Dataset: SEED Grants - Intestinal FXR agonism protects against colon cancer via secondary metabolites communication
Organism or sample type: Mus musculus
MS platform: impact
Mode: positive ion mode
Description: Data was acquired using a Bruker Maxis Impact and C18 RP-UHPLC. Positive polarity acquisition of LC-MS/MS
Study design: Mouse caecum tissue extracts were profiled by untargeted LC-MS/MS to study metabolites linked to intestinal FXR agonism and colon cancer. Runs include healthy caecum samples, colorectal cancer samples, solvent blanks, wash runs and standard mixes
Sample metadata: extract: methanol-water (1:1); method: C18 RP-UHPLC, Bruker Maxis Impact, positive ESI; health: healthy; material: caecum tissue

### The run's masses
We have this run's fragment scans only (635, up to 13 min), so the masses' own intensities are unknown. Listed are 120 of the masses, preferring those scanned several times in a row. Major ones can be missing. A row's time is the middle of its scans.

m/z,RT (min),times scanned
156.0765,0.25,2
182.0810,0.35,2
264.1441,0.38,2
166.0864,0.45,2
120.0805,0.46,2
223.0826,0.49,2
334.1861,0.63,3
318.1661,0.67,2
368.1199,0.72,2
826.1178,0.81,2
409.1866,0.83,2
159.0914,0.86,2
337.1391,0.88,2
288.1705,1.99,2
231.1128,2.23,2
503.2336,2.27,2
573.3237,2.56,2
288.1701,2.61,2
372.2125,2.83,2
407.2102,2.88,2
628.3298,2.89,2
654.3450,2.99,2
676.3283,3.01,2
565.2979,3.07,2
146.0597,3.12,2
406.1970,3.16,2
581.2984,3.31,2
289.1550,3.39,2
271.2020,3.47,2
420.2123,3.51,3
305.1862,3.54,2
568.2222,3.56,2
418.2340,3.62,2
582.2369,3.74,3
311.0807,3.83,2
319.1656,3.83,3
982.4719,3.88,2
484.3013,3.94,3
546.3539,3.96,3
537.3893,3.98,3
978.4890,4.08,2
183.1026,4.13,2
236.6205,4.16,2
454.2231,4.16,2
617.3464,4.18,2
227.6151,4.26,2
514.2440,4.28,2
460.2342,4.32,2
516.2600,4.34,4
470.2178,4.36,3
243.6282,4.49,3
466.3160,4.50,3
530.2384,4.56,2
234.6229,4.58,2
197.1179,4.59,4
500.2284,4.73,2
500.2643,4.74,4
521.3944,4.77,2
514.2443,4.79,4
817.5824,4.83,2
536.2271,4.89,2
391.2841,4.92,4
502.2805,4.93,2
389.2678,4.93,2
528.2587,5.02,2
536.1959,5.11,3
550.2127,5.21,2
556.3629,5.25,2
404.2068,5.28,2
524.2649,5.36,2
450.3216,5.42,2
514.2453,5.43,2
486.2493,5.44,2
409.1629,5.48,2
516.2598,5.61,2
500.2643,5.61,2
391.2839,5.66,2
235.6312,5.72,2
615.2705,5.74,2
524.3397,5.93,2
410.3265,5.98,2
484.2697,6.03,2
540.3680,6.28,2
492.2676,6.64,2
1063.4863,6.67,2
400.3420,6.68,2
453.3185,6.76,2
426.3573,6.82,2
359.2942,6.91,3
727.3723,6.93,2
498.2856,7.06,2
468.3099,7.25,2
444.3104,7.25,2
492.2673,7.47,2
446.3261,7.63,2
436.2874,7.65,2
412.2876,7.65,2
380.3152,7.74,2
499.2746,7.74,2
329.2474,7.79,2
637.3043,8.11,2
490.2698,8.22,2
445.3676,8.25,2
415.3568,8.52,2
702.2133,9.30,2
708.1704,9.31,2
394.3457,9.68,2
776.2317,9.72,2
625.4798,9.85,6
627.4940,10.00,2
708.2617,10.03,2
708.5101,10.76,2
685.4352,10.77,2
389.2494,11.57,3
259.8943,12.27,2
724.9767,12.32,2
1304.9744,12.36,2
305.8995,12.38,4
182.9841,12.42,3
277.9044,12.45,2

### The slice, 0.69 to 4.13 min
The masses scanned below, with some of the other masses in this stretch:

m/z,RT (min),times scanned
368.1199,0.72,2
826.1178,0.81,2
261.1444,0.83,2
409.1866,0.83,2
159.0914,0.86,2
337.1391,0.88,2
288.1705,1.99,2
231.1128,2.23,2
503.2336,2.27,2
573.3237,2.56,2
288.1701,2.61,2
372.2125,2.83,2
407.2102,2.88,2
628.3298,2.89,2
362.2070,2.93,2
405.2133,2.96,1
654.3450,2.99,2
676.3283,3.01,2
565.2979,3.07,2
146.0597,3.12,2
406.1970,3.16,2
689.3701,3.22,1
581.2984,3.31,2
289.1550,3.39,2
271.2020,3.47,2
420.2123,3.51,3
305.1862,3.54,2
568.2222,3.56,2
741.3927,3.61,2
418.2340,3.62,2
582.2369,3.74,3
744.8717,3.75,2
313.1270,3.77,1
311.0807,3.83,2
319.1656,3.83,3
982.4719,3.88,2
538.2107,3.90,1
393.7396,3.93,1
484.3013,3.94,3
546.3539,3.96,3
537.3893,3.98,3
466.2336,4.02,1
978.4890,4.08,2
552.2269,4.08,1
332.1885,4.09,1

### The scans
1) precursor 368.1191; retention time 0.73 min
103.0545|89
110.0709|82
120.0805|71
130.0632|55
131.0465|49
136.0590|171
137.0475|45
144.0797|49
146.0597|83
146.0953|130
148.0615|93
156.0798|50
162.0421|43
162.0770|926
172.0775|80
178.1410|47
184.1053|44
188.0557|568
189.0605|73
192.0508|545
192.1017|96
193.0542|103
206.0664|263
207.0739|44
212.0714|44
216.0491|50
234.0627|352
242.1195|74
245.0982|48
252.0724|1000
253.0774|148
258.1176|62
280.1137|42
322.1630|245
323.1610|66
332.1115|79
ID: C14H18N5O7+; most likely C14H17N5O7 as [M+H]+. No structure assigned. Estimated probability 0.92. Class: Purine nucleosides. This scan alone may not settle the call.
Assigned peaks: m/z 103.0545 C8H7+; m/z 110.0709 C5H8N3+; m/z 120.0805 C8H10N+; m/z 144.0797 C10H10N+; m/z 146.0597 C9H8NO+; m/z 146.0953 C10H12N+; m/z 148.0615 C6H6N5+; m/z 156.0798 C11H10N+; m/z 162.0770 C7H8N5+; m/z 188.0557 C8H6N5O+; m/z 192.0508 C7H6N5O2+; m/z 192.1017 C11H14NO2+; m/z 206.0664 C8H8N5O2+; m/z 216.0491 C8H10NO6+; m/z 234.0627 C11H10N2O4+•; m/z 252.0724 C9H10N5O4+
Ranked candidates for C14H17N5O7 [M+H]+: O=C(O)CC(Nc1ncnc2c1ncn2C1CC(O)C(CO)O1)C(=O)O (in silico) (0.21); none of these (0.79)

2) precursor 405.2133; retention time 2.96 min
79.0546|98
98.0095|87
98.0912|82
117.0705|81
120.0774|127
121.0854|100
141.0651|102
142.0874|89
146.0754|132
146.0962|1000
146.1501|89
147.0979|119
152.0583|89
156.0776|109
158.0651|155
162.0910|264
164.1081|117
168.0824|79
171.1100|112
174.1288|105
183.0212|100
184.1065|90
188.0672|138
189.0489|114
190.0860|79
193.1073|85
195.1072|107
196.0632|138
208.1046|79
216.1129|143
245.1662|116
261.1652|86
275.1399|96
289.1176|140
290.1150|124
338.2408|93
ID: Fragments with one fitting formula: 146.0962 C10H12N+, 141.0651 C6H9N2O2+, 121.0854 C5H13O3+. No confident formula. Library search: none.

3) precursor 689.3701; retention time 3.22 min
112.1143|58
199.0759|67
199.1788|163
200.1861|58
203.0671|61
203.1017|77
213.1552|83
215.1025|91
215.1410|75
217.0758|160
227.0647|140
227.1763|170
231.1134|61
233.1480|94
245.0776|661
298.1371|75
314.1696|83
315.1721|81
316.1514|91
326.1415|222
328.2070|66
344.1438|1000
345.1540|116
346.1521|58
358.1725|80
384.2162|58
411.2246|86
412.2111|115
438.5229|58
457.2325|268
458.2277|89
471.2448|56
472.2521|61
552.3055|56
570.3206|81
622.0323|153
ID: C30H53N6O12+; most likely C30H52N6O12 as [M+H]+. No structure assigned. This scan alone may not settle the call. Estimated probability 0.89.
Assigned peaks: m/z 200.1861 C9H22N5+; m/z 203.0671 C8H7N6O+; m/z 203.1017 C8H15N2O4+; m/z 217.0758 C15H9N2+; m/z 245.0776 C10H9N6O2+; m/z 314.1696 C14H24N3O5+; m/z 328.2070 C12H30N3O7+; m/z 344.1438 C14H22N3O7+; m/z 472.2521 C23H38NO9+; m/z 570.3206 C24H48N3O12+

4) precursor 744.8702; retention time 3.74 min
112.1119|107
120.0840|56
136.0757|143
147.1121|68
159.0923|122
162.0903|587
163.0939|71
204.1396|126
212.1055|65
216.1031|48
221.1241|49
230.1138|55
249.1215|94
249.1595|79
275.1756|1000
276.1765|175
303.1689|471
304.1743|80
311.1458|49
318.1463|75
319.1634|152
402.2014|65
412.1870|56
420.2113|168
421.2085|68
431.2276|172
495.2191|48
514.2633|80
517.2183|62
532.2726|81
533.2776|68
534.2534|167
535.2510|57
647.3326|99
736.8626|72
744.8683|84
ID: Fragments with one fitting formula: 147.1121 C6H15N2O2+, 136.0757 C8H10NO+, 112.1119 C7H14N+. No confident formula. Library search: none.

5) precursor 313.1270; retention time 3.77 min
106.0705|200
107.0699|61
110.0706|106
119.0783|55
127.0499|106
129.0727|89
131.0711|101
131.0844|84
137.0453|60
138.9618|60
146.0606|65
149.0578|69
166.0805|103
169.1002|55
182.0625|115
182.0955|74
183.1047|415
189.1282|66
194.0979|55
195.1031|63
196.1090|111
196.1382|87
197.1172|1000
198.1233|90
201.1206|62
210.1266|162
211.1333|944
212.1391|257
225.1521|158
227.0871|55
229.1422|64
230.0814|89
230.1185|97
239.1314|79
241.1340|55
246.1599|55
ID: Fragments with one fitting formula: 137.0453 C5H5N4O+, 127.0499 C5H7N2O2+, 110.0706 C5H8N3+, 107.0699 C4H11O3+. No confident formula. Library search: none.

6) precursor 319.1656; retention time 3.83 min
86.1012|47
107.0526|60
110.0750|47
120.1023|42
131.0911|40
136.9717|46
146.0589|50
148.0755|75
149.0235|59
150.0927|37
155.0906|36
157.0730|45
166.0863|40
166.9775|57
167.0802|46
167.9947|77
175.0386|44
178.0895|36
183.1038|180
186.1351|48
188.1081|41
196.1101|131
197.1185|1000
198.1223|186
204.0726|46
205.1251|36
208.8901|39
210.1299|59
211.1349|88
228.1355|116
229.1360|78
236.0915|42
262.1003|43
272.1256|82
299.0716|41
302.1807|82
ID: C17H23N2O4+; most likely C17H22N2O4 as [M+H]+. No structure assigned. This scan alone may not settle the call. Estimated probability 0.75.
Assigned peaks: m/z 120.1023 C5H14NO2+; m/z 146.0589 C9H8NO+; m/z 148.0755 C9H10NO+; m/z 149.0235 C8H5O3+; m/z 166.0863 C9H12NO2+; m/z 167.0802 C8H11N2O2+; m/z 175.0386 C10H7O3+; m/z 183.1038 C13H13N+•; m/z 197.1185 C14H15N+•; m/z 236.0915 C12H14NO4+

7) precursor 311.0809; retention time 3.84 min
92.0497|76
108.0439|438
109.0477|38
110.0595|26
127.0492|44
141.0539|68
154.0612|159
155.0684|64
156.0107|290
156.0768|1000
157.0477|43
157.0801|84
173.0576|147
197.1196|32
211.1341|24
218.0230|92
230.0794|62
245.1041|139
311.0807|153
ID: [M+H]+ of C12H14N4O4S, probably Sulfadimethoxine, COc1cc(NS(=O)(=O)c2ccc(N)cc2)nc(OC)n1. Estimated probability 0.78. Class: Benzene and substituted derivatives.
Assigned peaks: m/z 92.0497 C6H6N+ (piece *c1ccc(N)cc1); m/z 108.0439 C6H6NO+; m/z 127.0492 C5H7N2O2+; m/z 141.0539 C7H9O3+; m/z 154.0612 C6H8N3O2+ (piece *Nc1cc(OC)nc(OC)n1); m/z 156.0107 C6H6NO2S+ (piece *S(=O)(=O)c1ccc(N)cc1); m/z 156.0768 C6H10N3O2+ (piece *Nc1cc(OC)nc(OC)n1); m/z 173.0576 C9H7N3O+•; m/z 218.0230 C6H8N3O4S+ (piece *S(=O)(=O)Nc1cc(OC)nc(OC)n1); m/z 311.0807 C12H15N4O4S+ (precursor)
Ranked candidates for C12H14N4O4S [M+H]+: Sulfadimethoxine, COc1cc(NS(=O)(=O)c2ccc(N)cc2)nc(OC)n1 (0.78); sulphamoprine, COc1cc(OC)nc(NS(=O)(=O)c2ccc(N)cc2)n1 (0.09); Sulfadoxine, COc1ncnc(NS(=O)(=O)c2ccc(N)cc2)c1OC (0.05); none of these (0.08)

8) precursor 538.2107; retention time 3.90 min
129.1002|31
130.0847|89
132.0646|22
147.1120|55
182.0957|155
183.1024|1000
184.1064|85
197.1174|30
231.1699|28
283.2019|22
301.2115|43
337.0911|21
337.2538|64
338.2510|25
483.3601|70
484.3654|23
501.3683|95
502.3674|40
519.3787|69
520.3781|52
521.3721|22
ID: Tentative composition C22H36NO14+. This scan alone may not settle the call.

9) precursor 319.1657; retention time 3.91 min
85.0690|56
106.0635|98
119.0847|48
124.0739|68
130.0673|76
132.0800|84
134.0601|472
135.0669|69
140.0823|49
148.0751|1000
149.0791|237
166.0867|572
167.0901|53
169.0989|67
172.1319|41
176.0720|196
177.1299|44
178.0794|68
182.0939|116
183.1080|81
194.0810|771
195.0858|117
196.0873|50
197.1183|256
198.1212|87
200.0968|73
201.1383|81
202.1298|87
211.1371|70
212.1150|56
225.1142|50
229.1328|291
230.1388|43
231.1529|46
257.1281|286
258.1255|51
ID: C17H23N2O4+; most likely C17H22N2O4 as [M+H]+. No structure assigned. Estimated probability 0.83.
Assigned peaks: m/z 119.0847 C9H11+; m/z 132.0800 C9H10N+; m/z 134.0601 C8H8NO+; m/z 148.0751 C9H10NO+; m/z 166.0867 C9H12NO2+; m/z 172.1319 C9H18NO2+; m/z 182.0939 C10H14O3+•; m/z 194.0810 C10H12NO3+; m/z 201.1383 C13H17N2+; m/z 229.1328 C14H17N2O+; m/z 257.1281 C15H17N2O2+

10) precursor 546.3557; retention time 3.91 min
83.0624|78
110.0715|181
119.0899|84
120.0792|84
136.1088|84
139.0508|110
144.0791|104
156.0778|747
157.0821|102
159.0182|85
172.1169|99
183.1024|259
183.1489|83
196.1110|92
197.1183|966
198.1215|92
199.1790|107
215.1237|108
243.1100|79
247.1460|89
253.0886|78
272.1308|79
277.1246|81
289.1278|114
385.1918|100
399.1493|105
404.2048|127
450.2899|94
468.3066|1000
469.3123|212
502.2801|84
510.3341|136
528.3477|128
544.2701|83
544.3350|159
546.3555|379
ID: Precursor loses 2 H2O to 510.3341. Fragments with one fitting formula: 110.0715 C5H8N3+. Possible markers: 110.0715 (histidine immonium). No confident formula. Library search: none.

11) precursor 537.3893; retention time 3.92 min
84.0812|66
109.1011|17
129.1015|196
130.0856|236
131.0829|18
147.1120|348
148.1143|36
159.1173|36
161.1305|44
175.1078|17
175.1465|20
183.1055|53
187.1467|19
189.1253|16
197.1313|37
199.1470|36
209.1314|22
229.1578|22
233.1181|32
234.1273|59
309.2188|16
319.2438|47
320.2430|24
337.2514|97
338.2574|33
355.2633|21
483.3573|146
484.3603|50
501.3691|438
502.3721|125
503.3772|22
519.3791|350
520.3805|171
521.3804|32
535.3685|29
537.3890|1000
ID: C30H53N2O6+; most likely C30H52N2O6 as [M+H]+. No structure assigned. Estimated probability 0.98. Class: Steroids and steroid derivatives.
Assigned peaks: m/z 84.0812 C5H10N+; m/z 129.1015 C6H13N2O+; m/z 130.0856 C6H12NO2+; m/z 147.1120 C6H15N2O2+; m/z 159.1173 C12H15+; m/z 187.1467 C14H19+; m/z 197.1313 C15H17+; m/z 199.1470 C15H19+; m/z 209.1314 C16H17+; m/z 229.1578 C16H21O+; m/z 234.1273 C17H16N+; m/z 320.2430 C16H34NO5+; m/z 483.3573 C30H47N2O3+; m/z 519.3791 C30H51N2O5+; m/z 537.3890 C30H53N2O6+ (precursor)

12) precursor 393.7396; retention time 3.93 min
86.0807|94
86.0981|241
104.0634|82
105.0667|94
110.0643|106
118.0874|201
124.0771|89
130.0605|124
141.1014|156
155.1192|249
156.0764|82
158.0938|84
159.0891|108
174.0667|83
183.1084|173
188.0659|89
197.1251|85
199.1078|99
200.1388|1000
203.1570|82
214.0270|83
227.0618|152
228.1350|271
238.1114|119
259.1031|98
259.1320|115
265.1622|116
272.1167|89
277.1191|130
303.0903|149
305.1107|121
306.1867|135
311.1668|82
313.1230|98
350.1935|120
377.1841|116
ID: Fragments with one fitting formula: 156.0764 C6H10N3O2+, 141.1014 C7H13N2O+. No confident formula. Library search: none.

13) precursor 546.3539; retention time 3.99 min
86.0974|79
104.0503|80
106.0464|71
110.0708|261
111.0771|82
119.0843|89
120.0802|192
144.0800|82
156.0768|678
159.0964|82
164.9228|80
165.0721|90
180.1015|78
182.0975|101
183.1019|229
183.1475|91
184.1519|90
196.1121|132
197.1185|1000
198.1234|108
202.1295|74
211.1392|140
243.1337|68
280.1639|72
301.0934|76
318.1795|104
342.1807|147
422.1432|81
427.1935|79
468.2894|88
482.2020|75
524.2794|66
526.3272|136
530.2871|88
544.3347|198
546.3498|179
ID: C30H48N3O6+; most likely C30H47N3O6 as [M+H]+. No structure assigned. Estimated probability 0.89. Class: Steroids and steroid derivatives. This scan alone may not settle the call.
Assigned peaks: m/z 110.0708 C5H8N3+; m/z 119.0843 C9H11+; m/z 120.0802 C8H10N+; m/z 144.0800 C10H10N+; m/z 156.0768 C6H10N3O2+; m/z 180.1015 C10H14NO2+; m/z 183.1019 C10H15O3+; m/z 196.1121 C14H14N+; m/z 197.1185 C14H15N+•; m/z 243.1337 C11H19N2O4+; m/z 280.1639 C14H22N3O3+; m/z 318.1795 C17H24N3O3+; m/z 342.1807 C19H24N3O3+; m/z 546.3498 C30H48N3O6+ (precursor)
Ranked candidates for C30H47N3O6 [M+H]+: CC(CCC(=O)O)C1CCC2C3C(O)CC4CC(NC(Cc5cnc[nH]5)C(=O)O)CCC4(C)C3CC(O)C12C (0.16); His-bMCA, CC(CCC(=O)NC(Cc1cnc[nH]1)C(=O)O)C1CCC2C3C(O)C(O)C4CC(O)CCC4(C)C3CCC12C (in silico) (0.08); His-CA, CC(CCC(=O)NC(Cc1cnc[nH]1)C(=O)O)C1CCC2C3C(O)CC4CC(O)CCC4(C)C3CC(O)C12C (0.03); none of these (0.73)

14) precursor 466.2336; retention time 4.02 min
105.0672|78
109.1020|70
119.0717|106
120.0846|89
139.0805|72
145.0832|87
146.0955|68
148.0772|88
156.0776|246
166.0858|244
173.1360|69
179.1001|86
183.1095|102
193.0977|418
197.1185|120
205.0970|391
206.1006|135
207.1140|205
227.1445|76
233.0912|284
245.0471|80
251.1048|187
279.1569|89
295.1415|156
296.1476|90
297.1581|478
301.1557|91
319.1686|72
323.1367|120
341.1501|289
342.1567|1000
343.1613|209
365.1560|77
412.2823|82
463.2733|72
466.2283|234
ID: Tentative composition C26H32N3O5+. This scan alone may not settle the call. Estimated probability 0.75.
Assigned peaks: m/z 119.0717 C8H9N+•; m/z 146.0955 C10H12N+; m/z 166.0858 C9H12NO2+; m/z 197.1185 C14H15N+•; m/z 205.0970 C11H13N2O2+; m/z 233.0912 C12H13N2O3+; m/z 251.1048 C15H13N3O+•; m/z 295.1415 C15H21NO5+•; m/z 296.1476 C15H22NO5+; m/z 297.1581 C18H21N2O2+; m/z 319.1686 C22H23O2+; m/z 342.1567 C19H22N2O4+•; m/z 466.2283 C26H32N3O5+ (precursor)

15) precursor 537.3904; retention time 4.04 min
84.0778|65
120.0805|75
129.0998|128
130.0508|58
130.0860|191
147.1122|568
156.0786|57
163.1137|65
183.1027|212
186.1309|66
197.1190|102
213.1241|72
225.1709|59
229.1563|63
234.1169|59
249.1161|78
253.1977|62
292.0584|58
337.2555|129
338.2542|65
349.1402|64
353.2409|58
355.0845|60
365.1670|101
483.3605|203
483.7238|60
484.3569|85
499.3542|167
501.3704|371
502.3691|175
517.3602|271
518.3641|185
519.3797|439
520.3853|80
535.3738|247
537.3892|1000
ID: Tentative composition C30H53N2O6+.

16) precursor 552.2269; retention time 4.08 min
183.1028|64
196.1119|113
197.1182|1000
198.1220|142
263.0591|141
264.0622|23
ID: Tentative composition C23H38NO14+. This scan alone may not settle the call.

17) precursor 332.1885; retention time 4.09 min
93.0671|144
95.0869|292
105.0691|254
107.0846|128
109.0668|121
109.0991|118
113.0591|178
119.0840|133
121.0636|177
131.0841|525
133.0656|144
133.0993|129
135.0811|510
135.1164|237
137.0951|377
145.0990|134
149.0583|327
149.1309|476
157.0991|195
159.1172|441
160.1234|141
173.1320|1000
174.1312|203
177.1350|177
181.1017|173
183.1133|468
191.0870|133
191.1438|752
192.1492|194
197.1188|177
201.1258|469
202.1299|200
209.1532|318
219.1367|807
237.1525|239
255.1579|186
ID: Tentative composition C16H30NO4S+. This scan alone may not settle the call.

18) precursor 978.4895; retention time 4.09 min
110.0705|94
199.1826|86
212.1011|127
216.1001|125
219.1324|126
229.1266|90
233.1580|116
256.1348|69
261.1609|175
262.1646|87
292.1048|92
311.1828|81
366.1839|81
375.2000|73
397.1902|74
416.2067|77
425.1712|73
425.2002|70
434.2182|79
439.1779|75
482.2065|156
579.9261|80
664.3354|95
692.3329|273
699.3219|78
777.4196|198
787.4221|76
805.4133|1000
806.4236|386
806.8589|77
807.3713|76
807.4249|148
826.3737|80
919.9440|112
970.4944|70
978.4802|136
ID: Fragments with one fitting formula: 110.0705 C5H8N3+. No confident formula. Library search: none.

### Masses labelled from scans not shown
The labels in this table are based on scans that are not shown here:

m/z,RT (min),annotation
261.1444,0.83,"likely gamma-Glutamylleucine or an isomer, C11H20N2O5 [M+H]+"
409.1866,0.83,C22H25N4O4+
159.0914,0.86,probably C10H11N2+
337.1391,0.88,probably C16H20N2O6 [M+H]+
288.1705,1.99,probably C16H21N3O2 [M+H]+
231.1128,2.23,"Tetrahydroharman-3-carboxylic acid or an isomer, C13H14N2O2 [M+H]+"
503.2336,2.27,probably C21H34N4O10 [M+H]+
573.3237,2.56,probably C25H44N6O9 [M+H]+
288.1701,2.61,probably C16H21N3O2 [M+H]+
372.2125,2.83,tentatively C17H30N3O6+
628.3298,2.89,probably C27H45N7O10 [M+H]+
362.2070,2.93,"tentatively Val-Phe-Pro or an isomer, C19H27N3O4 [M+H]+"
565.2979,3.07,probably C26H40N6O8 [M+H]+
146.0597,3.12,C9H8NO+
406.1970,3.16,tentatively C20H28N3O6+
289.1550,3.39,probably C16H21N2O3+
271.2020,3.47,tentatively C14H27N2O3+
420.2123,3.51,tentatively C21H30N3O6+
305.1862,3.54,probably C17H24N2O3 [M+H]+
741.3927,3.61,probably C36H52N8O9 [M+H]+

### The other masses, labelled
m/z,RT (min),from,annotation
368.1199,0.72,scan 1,probably C14H17N5O7 [M+H]+
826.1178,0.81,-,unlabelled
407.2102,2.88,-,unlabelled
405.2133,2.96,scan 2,unlabelled
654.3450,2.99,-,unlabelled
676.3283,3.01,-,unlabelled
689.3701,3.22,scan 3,probably C30H52N6O12 [M+H]+
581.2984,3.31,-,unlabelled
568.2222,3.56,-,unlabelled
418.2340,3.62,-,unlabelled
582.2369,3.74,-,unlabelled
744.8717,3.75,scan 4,unlabelled
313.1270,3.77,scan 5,unlabelled
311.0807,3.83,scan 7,"likely Sulfadimethoxine, C12H14N4O4S [M+H]+, often an added standard"
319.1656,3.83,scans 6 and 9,probably C17H22N2O4 [M+H]+
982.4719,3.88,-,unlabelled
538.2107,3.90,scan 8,tentatively C22H36NO14+
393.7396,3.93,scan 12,unlabelled
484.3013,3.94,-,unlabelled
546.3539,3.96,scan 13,probably C30H47N3O6 [M+H]+
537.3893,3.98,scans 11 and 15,probably C30H52N2O6 [M+H]+
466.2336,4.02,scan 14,tentatively C26H32N3O5+
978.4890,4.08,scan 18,unlabelled
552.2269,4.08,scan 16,tentatively C23H38NO14+
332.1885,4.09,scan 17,tentatively C16H30NO4S+